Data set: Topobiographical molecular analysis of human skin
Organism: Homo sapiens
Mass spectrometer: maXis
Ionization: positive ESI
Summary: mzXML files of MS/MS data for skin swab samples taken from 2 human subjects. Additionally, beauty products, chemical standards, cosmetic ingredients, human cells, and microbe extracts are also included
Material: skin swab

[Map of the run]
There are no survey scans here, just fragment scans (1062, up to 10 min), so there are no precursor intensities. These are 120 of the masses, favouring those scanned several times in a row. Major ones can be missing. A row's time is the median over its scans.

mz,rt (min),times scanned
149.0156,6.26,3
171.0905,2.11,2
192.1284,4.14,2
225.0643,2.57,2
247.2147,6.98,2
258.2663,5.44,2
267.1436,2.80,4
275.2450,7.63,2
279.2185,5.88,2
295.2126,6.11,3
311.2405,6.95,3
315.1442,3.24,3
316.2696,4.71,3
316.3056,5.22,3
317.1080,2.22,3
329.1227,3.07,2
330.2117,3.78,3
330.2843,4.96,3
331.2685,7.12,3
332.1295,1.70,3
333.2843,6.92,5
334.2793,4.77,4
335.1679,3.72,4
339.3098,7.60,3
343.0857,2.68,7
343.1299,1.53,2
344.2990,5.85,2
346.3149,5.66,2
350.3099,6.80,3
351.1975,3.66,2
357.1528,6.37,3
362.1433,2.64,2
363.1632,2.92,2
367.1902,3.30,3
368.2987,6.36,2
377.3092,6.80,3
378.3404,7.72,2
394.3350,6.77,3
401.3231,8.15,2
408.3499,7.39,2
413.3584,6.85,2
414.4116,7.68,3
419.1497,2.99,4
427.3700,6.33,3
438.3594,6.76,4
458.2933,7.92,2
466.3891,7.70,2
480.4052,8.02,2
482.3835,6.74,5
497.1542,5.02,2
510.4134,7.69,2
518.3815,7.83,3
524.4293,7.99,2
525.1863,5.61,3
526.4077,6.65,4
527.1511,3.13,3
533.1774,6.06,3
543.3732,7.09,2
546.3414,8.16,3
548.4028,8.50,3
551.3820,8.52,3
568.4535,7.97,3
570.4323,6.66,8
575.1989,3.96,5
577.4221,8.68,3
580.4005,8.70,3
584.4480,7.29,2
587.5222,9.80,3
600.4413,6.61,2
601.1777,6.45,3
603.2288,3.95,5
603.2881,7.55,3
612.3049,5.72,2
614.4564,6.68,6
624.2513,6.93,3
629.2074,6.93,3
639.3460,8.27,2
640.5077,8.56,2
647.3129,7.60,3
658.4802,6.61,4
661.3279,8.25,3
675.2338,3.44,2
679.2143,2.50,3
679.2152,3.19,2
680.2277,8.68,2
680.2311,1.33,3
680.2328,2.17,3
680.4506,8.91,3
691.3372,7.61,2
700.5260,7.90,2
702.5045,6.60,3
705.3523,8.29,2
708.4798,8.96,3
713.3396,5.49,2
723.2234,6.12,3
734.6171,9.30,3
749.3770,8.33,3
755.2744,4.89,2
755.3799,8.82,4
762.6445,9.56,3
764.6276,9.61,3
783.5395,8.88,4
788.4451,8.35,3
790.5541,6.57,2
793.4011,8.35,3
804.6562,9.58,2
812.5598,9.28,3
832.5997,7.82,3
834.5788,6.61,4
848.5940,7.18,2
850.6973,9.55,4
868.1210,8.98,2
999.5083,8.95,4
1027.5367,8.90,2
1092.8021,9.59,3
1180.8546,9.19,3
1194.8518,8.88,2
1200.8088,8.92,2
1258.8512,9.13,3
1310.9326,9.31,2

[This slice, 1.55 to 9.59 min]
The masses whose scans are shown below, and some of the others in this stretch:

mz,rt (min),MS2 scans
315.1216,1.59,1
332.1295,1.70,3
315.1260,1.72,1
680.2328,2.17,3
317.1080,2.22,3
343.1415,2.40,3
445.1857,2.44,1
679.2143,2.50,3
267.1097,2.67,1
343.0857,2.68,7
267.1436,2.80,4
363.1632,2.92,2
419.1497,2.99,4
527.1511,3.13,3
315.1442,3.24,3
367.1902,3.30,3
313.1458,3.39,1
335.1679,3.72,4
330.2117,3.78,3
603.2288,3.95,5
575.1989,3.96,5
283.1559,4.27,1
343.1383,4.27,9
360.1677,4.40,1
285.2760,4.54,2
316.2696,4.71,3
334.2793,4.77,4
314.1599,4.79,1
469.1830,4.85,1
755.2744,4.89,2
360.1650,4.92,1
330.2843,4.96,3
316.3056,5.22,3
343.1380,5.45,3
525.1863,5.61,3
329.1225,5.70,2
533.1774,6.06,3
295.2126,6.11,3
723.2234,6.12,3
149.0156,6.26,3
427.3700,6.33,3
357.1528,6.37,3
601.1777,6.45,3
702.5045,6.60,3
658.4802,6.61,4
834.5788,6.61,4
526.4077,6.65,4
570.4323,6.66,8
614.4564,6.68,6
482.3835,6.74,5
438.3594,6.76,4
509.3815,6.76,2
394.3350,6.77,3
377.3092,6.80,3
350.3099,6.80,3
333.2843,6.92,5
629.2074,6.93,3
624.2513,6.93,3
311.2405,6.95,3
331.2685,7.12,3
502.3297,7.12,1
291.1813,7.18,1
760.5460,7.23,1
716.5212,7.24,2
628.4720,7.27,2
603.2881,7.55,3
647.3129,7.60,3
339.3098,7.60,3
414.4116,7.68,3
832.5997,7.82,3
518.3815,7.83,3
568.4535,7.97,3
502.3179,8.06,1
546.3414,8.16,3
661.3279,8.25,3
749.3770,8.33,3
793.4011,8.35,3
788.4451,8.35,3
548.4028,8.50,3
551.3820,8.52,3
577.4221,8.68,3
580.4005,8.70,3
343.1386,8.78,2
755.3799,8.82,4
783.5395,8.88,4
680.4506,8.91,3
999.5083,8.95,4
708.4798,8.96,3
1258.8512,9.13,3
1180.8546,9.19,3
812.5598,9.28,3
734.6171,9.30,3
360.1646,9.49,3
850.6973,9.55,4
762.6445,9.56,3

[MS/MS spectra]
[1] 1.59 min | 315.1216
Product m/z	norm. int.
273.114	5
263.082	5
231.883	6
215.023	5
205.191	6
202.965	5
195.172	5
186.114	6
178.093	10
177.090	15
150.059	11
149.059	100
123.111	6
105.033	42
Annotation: Likely Diethylene glycol dibenzoate, O=C(OCCOCCOC(=O)c1ccccc1)c1ccccc1 (C18H18O5, [M+H]+). Class: Benzene and substituted derivatives.
Candidates for C18H18O5 [M+H]+, with the chance of each:
  Diethylene glycol dibenzoate, O=C(OCCOCCOC(=O)c1ccccc1)c1ccccc1 (84%)
  not listed (16%)
Annotated peaks:
  105.033: C7H5O+ benzoyl
  149.059: C9H9O2+ (C9H10O3 lost)
  177.090: C11H13O2+ (C7H6O3 lost)

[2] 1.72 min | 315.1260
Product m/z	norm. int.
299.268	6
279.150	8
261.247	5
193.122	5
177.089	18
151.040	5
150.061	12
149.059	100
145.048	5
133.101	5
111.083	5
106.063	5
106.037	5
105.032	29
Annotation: Likely Diethylene glycol dibenzoate, O=C(OCCOCCOC(=O)c1ccccc1)c1ccccc1 (C18H18O5, [M+H]+).
Candidates for C18H18O5 [M+H]+, with the chance of each:
  Diethylene glycol dibenzoate, O=C(OCCOCCOC(=O)c1ccccc1)c1ccccc1 (85%)
  not listed (15%)
Annotated peaks:
  105.032: C7H5O+ benzoyl
  133.101: C10H13+ (C8H6O5 lost)
  145.048: C6H9O4+ (C12H10O lost)
  149.059: C9H9O2+ (C9H10O3 lost)
  151.040: C8H7O3+ (C10H12O2 lost)
  177.089: C11H13O2+ (C7H6O3 lost)

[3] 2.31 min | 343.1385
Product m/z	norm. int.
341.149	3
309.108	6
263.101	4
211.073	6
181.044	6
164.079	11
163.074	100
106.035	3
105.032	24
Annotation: Ion formula probably C16H23O8+. This ion alone may not settle the call.
Annotated peaks:
  105.032: C7H5O+
  163.074: C10H11O2+ (C6H12O6 lost)
  211.073: C14H11O2+

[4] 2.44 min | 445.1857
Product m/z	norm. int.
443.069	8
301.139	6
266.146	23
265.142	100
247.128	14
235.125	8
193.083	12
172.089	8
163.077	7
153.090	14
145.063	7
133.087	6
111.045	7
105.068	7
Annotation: Ion formula probably C22H30NaO8+. A better scan would help confirm this.
Annotated peaks:
  111.045: C6H7O2+
  133.087: C6H13O3+
  153.090: C9H13O2+
  247.128: C13H20NaO3+ (C9H10O5 lost)

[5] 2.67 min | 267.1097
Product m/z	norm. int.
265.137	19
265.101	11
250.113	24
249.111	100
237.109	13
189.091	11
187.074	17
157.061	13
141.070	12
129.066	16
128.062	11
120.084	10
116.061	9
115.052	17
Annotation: Ion formula probably C14H16N2NaO2+. This ion alone may not settle the call.

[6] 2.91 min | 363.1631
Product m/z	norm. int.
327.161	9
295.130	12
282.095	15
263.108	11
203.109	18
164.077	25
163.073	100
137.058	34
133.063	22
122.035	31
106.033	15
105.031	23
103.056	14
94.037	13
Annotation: Ion formula probably C20H24FO5+. A better scan would help confirm this.
Annotated peaks:
  103.056: C5H8FO+
  105.031: C7H5O+
  133.063: C9H9O+
  163.073: C10H11O2+

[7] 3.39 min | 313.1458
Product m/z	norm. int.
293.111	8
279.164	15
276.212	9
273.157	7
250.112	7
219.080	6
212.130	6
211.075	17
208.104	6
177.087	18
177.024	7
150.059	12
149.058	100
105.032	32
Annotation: Ion formula probably C19H21O4+. A better scan would help confirm this.
Annotated peaks:
  105.032: C7H5O+
  149.058: C9H9O2+ (C10H12O2 lost)
  211.075: C14H11O2+ (C5H10O2 lost)
  219.080: C16H11O+

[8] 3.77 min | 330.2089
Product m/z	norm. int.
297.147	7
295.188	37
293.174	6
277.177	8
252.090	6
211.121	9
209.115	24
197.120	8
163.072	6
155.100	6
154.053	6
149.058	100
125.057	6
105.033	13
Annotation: Ion formula probably C20H28NO3+. A better scan would help confirm this.
Annotated peaks:
  105.033: C7H5O+
  149.058: C9H9O2+ (C11H19NO lost)
  209.115: C12H17O3+ (C8H11N lost)
  277.177: C17H25O3+ (C3H3N lost)

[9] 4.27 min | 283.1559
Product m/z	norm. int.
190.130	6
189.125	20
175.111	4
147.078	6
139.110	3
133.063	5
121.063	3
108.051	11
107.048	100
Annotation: Ion formula probably C15H23O5+.
Annotated peaks:
  107.048: C7H7O+ (C8H16O4 lost)
  133.063: C9H9O+ (C6H14O4 lost)
  147.078: C10H11O+ (C5H12O4 lost)
  189.125: C13H17O+ (C2H6O4 lost)

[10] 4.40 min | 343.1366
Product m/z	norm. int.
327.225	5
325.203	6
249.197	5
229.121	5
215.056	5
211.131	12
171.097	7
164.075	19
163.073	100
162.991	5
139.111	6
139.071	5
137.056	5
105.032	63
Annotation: Ion formula probably C16H23O8+. This ion alone may not settle the call.
Annotated peaks:
  105.032: C7H5O+
  139.111: C9H15O+
  163.073: C10H11O2+ (C6H12O6 lost)
  211.131: C12H19O3+ (C4H4O5 lost)
  215.056: C9H11O6+ (C7H12O2 lost)
  229.121: C15H17O2+

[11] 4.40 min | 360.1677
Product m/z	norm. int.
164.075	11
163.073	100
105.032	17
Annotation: C16H26NO8+; most likely C16H22O8 as [M+NH4]+. No structure assigned. A better scan would help confirm this.
Annotated peaks:
  105.032: C7H5O+
  163.073: C10H11O2+ (C6H15NO6 lost)

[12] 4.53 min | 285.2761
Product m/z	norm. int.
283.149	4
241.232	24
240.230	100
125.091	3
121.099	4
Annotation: Ion formula probably C18H37O2+. A better scan would help confirm this.

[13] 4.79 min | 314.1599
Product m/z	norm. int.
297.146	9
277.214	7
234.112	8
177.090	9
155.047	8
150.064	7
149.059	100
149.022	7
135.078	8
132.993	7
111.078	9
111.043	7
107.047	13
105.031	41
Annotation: Ion formula probably C15H24NO6+.
Annotated peaks:
  111.043: C6H7O2+
  111.078: C7H11O+
  135.078: C9H11O+ (C6H13NO5 lost)
  149.022: C8H5O3+
  149.059: C9H9O2+ (C6H15NO4 lost)
  155.047: C11H7O+
  177.090: C11H13O2+ (C4H11NO4 lost)
  234.112: C13H16NO3+

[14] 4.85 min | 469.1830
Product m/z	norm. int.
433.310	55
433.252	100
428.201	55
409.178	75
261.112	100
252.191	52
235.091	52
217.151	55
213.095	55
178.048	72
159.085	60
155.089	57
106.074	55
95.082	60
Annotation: Ion formula probably C25H29N2O5S+. A better scan would help confirm this.
Annotated peaks:
  155.089: C9H15S+
  178.048: C9H8NO3+
  213.095: C11H17O2S+
  217.151: C10H21N2O3+
  235.091: C12H15N2OS+

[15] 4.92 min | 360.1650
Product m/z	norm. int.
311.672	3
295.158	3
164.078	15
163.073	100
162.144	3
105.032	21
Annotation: C16H26NO8+; most likely C16H22O8 as [M+NH4]+. No structure assigned. A better scan would help confirm this.
Annotated peaks:
  105.032: C7H5O+
  163.073: C10H11O2+ (C6H15NO6 lost)

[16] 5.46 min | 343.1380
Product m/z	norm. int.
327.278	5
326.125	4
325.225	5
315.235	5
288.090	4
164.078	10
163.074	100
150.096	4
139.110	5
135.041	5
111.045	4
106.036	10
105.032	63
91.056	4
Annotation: Ion formula probably C16H23O8+.
Candidates for C16H22O8 [M+H]+, with the chance of each:
  O=C(OCCCOC1OC(CO)C(O)C(O)C1O)c1ccccc1 (in silico) (10%)
  not listed (90%)
Annotated peaks:
  105.032: C7H5O+
  135.041: C8H7O2+
  139.110: C9H15O+
  163.074: C10H11O2+ (C6H12O6 lost)

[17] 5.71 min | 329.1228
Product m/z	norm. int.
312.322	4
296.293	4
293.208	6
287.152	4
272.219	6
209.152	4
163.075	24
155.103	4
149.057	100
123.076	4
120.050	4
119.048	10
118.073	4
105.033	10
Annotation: Ion formula probably C16H17N4O4+. A better scan would help confirm this.
Annotated peaks:
  105.033: C7H5O+
  119.048: C8H7O+
  163.075: C10H11O2+ (C6H6N4O2 lost)

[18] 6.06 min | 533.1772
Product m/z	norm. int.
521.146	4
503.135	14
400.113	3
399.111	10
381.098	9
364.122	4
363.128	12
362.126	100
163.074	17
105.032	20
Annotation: Ion formula probably C30H29O9+. This ion alone may not settle the call.
Annotated peaks:
  105.032: C7H5O+
  163.074: C10H11O2+
  381.098: C21H17O7+ (C9H12O2 lost)
  503.135: C28H23O9+ (C2H6 lost)

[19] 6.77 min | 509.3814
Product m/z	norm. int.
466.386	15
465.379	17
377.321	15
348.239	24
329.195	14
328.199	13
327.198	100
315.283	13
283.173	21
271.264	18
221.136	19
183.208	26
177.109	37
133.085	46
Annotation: Ion formula probably C30H53O6+. A better scan would help confirm this.

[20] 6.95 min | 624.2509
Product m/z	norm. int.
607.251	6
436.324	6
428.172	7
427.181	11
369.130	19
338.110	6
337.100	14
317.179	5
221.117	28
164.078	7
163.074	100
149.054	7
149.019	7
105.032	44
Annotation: Ion formula probably C26H42NO16+.
Annotated peaks:
  105.032: C7H5O+
  163.074: C10H11O2+
  221.117: C13H17O3+
  338.110: C12H20NO10+
  427.181: C17H31O12+ (C9H11NO4 lost)

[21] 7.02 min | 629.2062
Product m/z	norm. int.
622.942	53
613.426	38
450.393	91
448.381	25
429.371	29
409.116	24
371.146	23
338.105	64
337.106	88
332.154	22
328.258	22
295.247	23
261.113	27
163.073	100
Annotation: Ion formula probably C26H38NaO16+. This ion alone may not settle the call.

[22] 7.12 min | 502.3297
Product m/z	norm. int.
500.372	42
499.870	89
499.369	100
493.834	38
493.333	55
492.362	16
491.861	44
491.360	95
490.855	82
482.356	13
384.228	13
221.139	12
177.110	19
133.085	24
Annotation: Ion formula probably C25H48N3O5S+. The call may need more than this one scan. Some main peaks are unassigned, so the spectrum may be mixed.

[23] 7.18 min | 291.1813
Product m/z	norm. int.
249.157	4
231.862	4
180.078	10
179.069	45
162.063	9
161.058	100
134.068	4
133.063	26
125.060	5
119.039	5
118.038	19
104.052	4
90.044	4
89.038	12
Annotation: Ion formula probably C15H23N4O2+.
Candidates for C15H22N4O2 [M+H]+, with the chance of each:
  COc1ccc(C=CC(=O)NCCCCNC(=N)N)cc1 (in silico) (16%)
  not listed (84%)
Annotated peaks:
  89.038: C7H5+
  118.038: C6H4N3+ (C9H19NO2 lost)
  125.060: C7H9O2+ (C8H14N4 lost)
  161.058: C10H9O2+ (C5H14N4 lost)
  180.078: C13H10N+

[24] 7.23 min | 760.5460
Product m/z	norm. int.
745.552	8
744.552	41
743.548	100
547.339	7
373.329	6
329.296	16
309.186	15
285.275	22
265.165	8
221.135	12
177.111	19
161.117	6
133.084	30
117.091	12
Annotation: Ion formula probably C37H78NO14+.

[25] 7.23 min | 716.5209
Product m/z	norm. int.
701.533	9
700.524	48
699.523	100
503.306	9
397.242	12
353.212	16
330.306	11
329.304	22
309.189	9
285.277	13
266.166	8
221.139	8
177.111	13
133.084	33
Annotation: Ion formula probably C35H74NO13+.

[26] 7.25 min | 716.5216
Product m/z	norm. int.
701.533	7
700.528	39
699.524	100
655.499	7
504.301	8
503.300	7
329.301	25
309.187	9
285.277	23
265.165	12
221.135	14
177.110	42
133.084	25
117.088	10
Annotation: Ion formula probably C35H74NO13+.
Candidates for C35H70O13 [M+NH4]+, with the chance of each:
  CCCCCCCCCCCCCCOCCOCCOCCOCCOCCOCCOCCOCCOCCOCCOC(=O)O (in silico) (14%)
  not listed (86%)
Annotated peaks:
  117.088: C6H13O2+
  133.084: C6H13O3+
  177.110: C8H17O4+
  221.135: C10H21O5+
  265.165: C12H25O6+
  285.277: C18H37O2+
  309.187: C14H29O7+
  329.301: C20H41O3+
  503.300: C22H47O12+
  504.301: C21H46NO12+
  655.499: C34H71O11+ (CH3NO2 lost)

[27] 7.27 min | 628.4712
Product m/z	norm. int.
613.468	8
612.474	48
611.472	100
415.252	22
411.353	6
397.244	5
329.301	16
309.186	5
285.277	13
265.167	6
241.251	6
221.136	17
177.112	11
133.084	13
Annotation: Ion formula probably C34H66N3O5S+.
Candidates for C34H65N3O5S [M+H]+, with the chance of each:
  Squalamine, CC(C)C(CCC(C)C1CCC2C3C(O)CC4CC(NCCCNCCCCN)CCC4(C)C3CCC12C)OS(=O)(=O)O (35%)
  not listed (65%)
Annotated peaks:
  241.251: C16H33O+
  265.167: C18H21N2+
  285.277: C18H37O2+
  329.301: C20H41O3+
  411.353: C24H47N2O3+
  415.252: C22H39O5S+

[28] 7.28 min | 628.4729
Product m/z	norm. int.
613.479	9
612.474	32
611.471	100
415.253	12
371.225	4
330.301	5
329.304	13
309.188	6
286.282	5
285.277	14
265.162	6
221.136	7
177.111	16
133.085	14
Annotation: Tentatively Squalamine, CC(C)C(CCC(C)C1CCC2C3C(O)CC4CC(NCCCNCCCCN)CCC4(C)C3CCC12C)OS(=O)(=O)O or a related isomer (C34H65N3O5S, [M+H]+).
Candidates for C34H65N3O5S [M+H]+, with the chance of each:
  Squalamine, CC(C)C(CCC(C)C1CCC2C3C(O)CC4CC(NCCCNCCCCN)CCC4(C)C3CCC12C)OS(=O)(=O)O (37%)
  not listed (63%)
Annotated peaks:
  265.162: C16H25OS+
  285.277: C18H37O2+
  309.188: C18H29O2S+
  329.304: C20H41O3+
  415.253: C22H39O5S+

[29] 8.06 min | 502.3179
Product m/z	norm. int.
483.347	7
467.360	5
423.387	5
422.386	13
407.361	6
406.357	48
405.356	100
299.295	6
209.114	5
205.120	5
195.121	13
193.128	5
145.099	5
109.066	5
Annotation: Ion formula probably C27H45NNaO6+. This ion alone may not settle the call. Some main peaks are unassigned, so the spectrum may be mixed.

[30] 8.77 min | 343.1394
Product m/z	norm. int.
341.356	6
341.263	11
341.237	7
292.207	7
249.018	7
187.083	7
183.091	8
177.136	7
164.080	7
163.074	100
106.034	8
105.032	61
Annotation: Ion formula probably C16H23O8+. A better scan would help confirm this.
Annotated peaks:
  105.032: C7H5O+
  163.074: C10H11O2+ (C6H12O6 lost)

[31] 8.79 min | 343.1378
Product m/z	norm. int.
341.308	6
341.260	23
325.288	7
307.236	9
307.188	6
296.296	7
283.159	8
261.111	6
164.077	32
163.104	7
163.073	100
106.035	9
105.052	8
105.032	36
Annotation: Ion formula probably C16H23O8+. A better scan would help confirm this.
Annotated peaks:
  105.032: C7H5O+
  163.073: C10H11O2+ (C6H12O6 lost)
  261.111: C15H17O4+

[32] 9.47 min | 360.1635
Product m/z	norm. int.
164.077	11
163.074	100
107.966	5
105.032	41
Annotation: Ion formula probably C16H26NO8+. A better scan would help confirm this.
Annotated peaks:
  105.032: C7H5O+
  163.074: C10H11O2+ (C6H15NO6 lost)

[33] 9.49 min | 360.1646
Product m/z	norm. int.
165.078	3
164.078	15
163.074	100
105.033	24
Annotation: C16H26NO8+; most likely C16H22O8 as [M+NH4]+. No structure assigned. A better scan would help confirm this.
Annotated peaks:
  105.033: C7H5O+
  163.074: C10H11O2+ (C6H15NO6 lost)

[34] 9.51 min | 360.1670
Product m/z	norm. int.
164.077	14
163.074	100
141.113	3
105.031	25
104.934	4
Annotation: Ion formula probably C16H26NO8+. A better scan would help confirm this.
Annotated peaks:
  105.031: C7H5O+
  163.074: C10H11O2+ (C6H15NO6 lost)

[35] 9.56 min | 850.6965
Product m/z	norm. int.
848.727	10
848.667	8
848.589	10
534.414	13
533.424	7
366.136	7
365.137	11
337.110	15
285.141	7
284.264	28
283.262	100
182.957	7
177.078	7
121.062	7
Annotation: Ion formula probably C54H92NO6+.
Annotated peaks:
  283.262: C18H35O2+
  365.137: C22H21O5+
  534.414: C32H56NO5+

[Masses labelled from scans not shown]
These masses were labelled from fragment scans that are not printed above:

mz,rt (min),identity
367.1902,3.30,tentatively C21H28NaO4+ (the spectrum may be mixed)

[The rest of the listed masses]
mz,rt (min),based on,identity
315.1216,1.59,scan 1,"likely Diethylene glycol dibenzoate, C18H18O5 [M+H]+, usually a lab contaminant"
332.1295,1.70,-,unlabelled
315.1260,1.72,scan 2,"likely Diethylene glycol dibenzoate, C18H18O5 [M+H]+, usually a lab contaminant"
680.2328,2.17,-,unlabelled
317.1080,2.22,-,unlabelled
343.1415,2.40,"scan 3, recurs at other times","tentatively C16H23O8+ (perhaps background, or a peak's tail)"
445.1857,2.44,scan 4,tentatively C22H30NaO8+
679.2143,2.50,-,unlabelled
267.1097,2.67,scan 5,tentatively C14H16N2NaO2+
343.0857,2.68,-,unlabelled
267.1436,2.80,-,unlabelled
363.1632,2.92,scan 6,tentatively C20H24FO5+
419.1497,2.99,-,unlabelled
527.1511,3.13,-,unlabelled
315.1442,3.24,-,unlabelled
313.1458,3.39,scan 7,tentatively C19H21O4+
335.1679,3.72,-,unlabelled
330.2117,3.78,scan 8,tentatively C20H28NO3+
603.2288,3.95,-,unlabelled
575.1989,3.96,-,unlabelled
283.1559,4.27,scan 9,tentatively C15H23O5+
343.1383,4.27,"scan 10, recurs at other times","tentatively C16H23O8+ (perhaps background, or a peak's tail)"
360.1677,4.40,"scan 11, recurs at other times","probably C16H22O8 [M+NH4]+ (perhaps background, or a peak's tail)"
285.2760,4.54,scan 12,tentatively C18H37O2+
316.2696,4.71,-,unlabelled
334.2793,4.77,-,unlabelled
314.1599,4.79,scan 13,tentatively C15H24NO6+
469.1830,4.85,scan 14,tentatively C25H29N2O5S+
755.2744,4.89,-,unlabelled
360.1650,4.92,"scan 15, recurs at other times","probably C16H22O8 [M+NH4]+ (perhaps background, or a peak's tail)"
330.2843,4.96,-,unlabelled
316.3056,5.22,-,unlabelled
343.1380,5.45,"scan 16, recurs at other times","tentatively C16H23O8+ (perhaps background, or a peak's tail)"
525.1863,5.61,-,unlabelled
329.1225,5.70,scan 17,tentatively C16H17N4O4+
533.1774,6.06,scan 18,tentatively C30H29O9+
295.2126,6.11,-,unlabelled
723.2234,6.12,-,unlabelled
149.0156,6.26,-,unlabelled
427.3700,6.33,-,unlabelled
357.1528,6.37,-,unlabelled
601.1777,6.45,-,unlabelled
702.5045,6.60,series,"likely a PEG-type polymer or detergent, in a series 44.026 Da apart in neutral mass"
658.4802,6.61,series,"likely a PEG-type polymer or detergent, in a series 44.026 Da apart in neutral mass"
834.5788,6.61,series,"likely a PEG-type polymer or detergent, in a series 44.026 Da apart in neutral mass"
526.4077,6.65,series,"likely a PEG-type polymer or detergent, in a series 44.026 Da apart in neutral mass"
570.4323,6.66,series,"likely a PEG-type polymer or detergent, in a series 44.026 Da apart in neutral mass"
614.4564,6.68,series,"likely a PEG-type polymer or detergent, in a series 44.026 Da apart in neutral mass"
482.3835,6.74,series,"likely a PEG-type polymer or detergent, in a series 44.026 Da apart in neutral mass"
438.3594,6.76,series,"likely a PEG-type polymer or detergent, in a series 44.026 Da apart in neutral mass"
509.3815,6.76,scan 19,tentatively C30H53O6+
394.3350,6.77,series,"likely a PEG-type polymer or detergent, in a series 44.026 Da apart in neutral mass"
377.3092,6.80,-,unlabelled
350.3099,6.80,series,"likely a PEG-type polymer or detergent, in a series 44.026 Da apart in neutral mass"
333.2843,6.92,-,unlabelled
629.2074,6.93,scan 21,tentatively C26H38NaO16+
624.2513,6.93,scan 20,tentatively C26H42NO16+
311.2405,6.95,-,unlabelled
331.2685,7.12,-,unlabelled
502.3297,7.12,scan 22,tentatively C25H48N3O5S+ (the spectrum may be mixed)
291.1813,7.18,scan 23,tentatively C15H23N4O2+
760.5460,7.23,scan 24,tentatively C37H78NO14+
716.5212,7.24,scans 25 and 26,tentatively C35H74NO13+
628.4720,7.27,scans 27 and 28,"tentatively Squalamine or an isomer, C34H65N3O5S [M+H]+"
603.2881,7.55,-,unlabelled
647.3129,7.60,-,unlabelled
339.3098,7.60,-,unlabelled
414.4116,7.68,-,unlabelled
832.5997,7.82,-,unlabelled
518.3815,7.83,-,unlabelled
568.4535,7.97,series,"likely a PEG-type polymer or detergent, in a series 44.026 Da apart in neutral mass"
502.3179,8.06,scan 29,tentatively C27H45NNaO6+ (the spectrum may be mixed)
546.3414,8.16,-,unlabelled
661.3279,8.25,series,"likely a PEG-type polymer or detergent, in a series 44.026 Da apart in neutral mass"
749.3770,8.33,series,"likely a PEG-type polymer or detergent, in a series 44.026 Da apart in neutral mass"
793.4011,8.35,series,"likely a PEG-type polymer or detergent, in a series 44.026 Da apart in neutral mass"
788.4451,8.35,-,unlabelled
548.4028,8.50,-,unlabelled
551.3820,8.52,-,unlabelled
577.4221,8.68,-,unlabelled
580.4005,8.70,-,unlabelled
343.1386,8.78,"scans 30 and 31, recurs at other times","tentatively C16H23O8+ (perhaps background, or a peak's tail)"
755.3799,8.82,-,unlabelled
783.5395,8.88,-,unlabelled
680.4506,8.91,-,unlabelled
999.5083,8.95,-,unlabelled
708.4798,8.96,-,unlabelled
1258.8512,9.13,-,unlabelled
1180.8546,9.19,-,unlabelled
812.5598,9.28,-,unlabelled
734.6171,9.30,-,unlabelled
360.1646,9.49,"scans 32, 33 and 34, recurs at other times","probably C16H22O8 [M+NH4]+ (perhaps background, or a peak's tail)"
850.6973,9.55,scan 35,tentatively C54H92NO6+
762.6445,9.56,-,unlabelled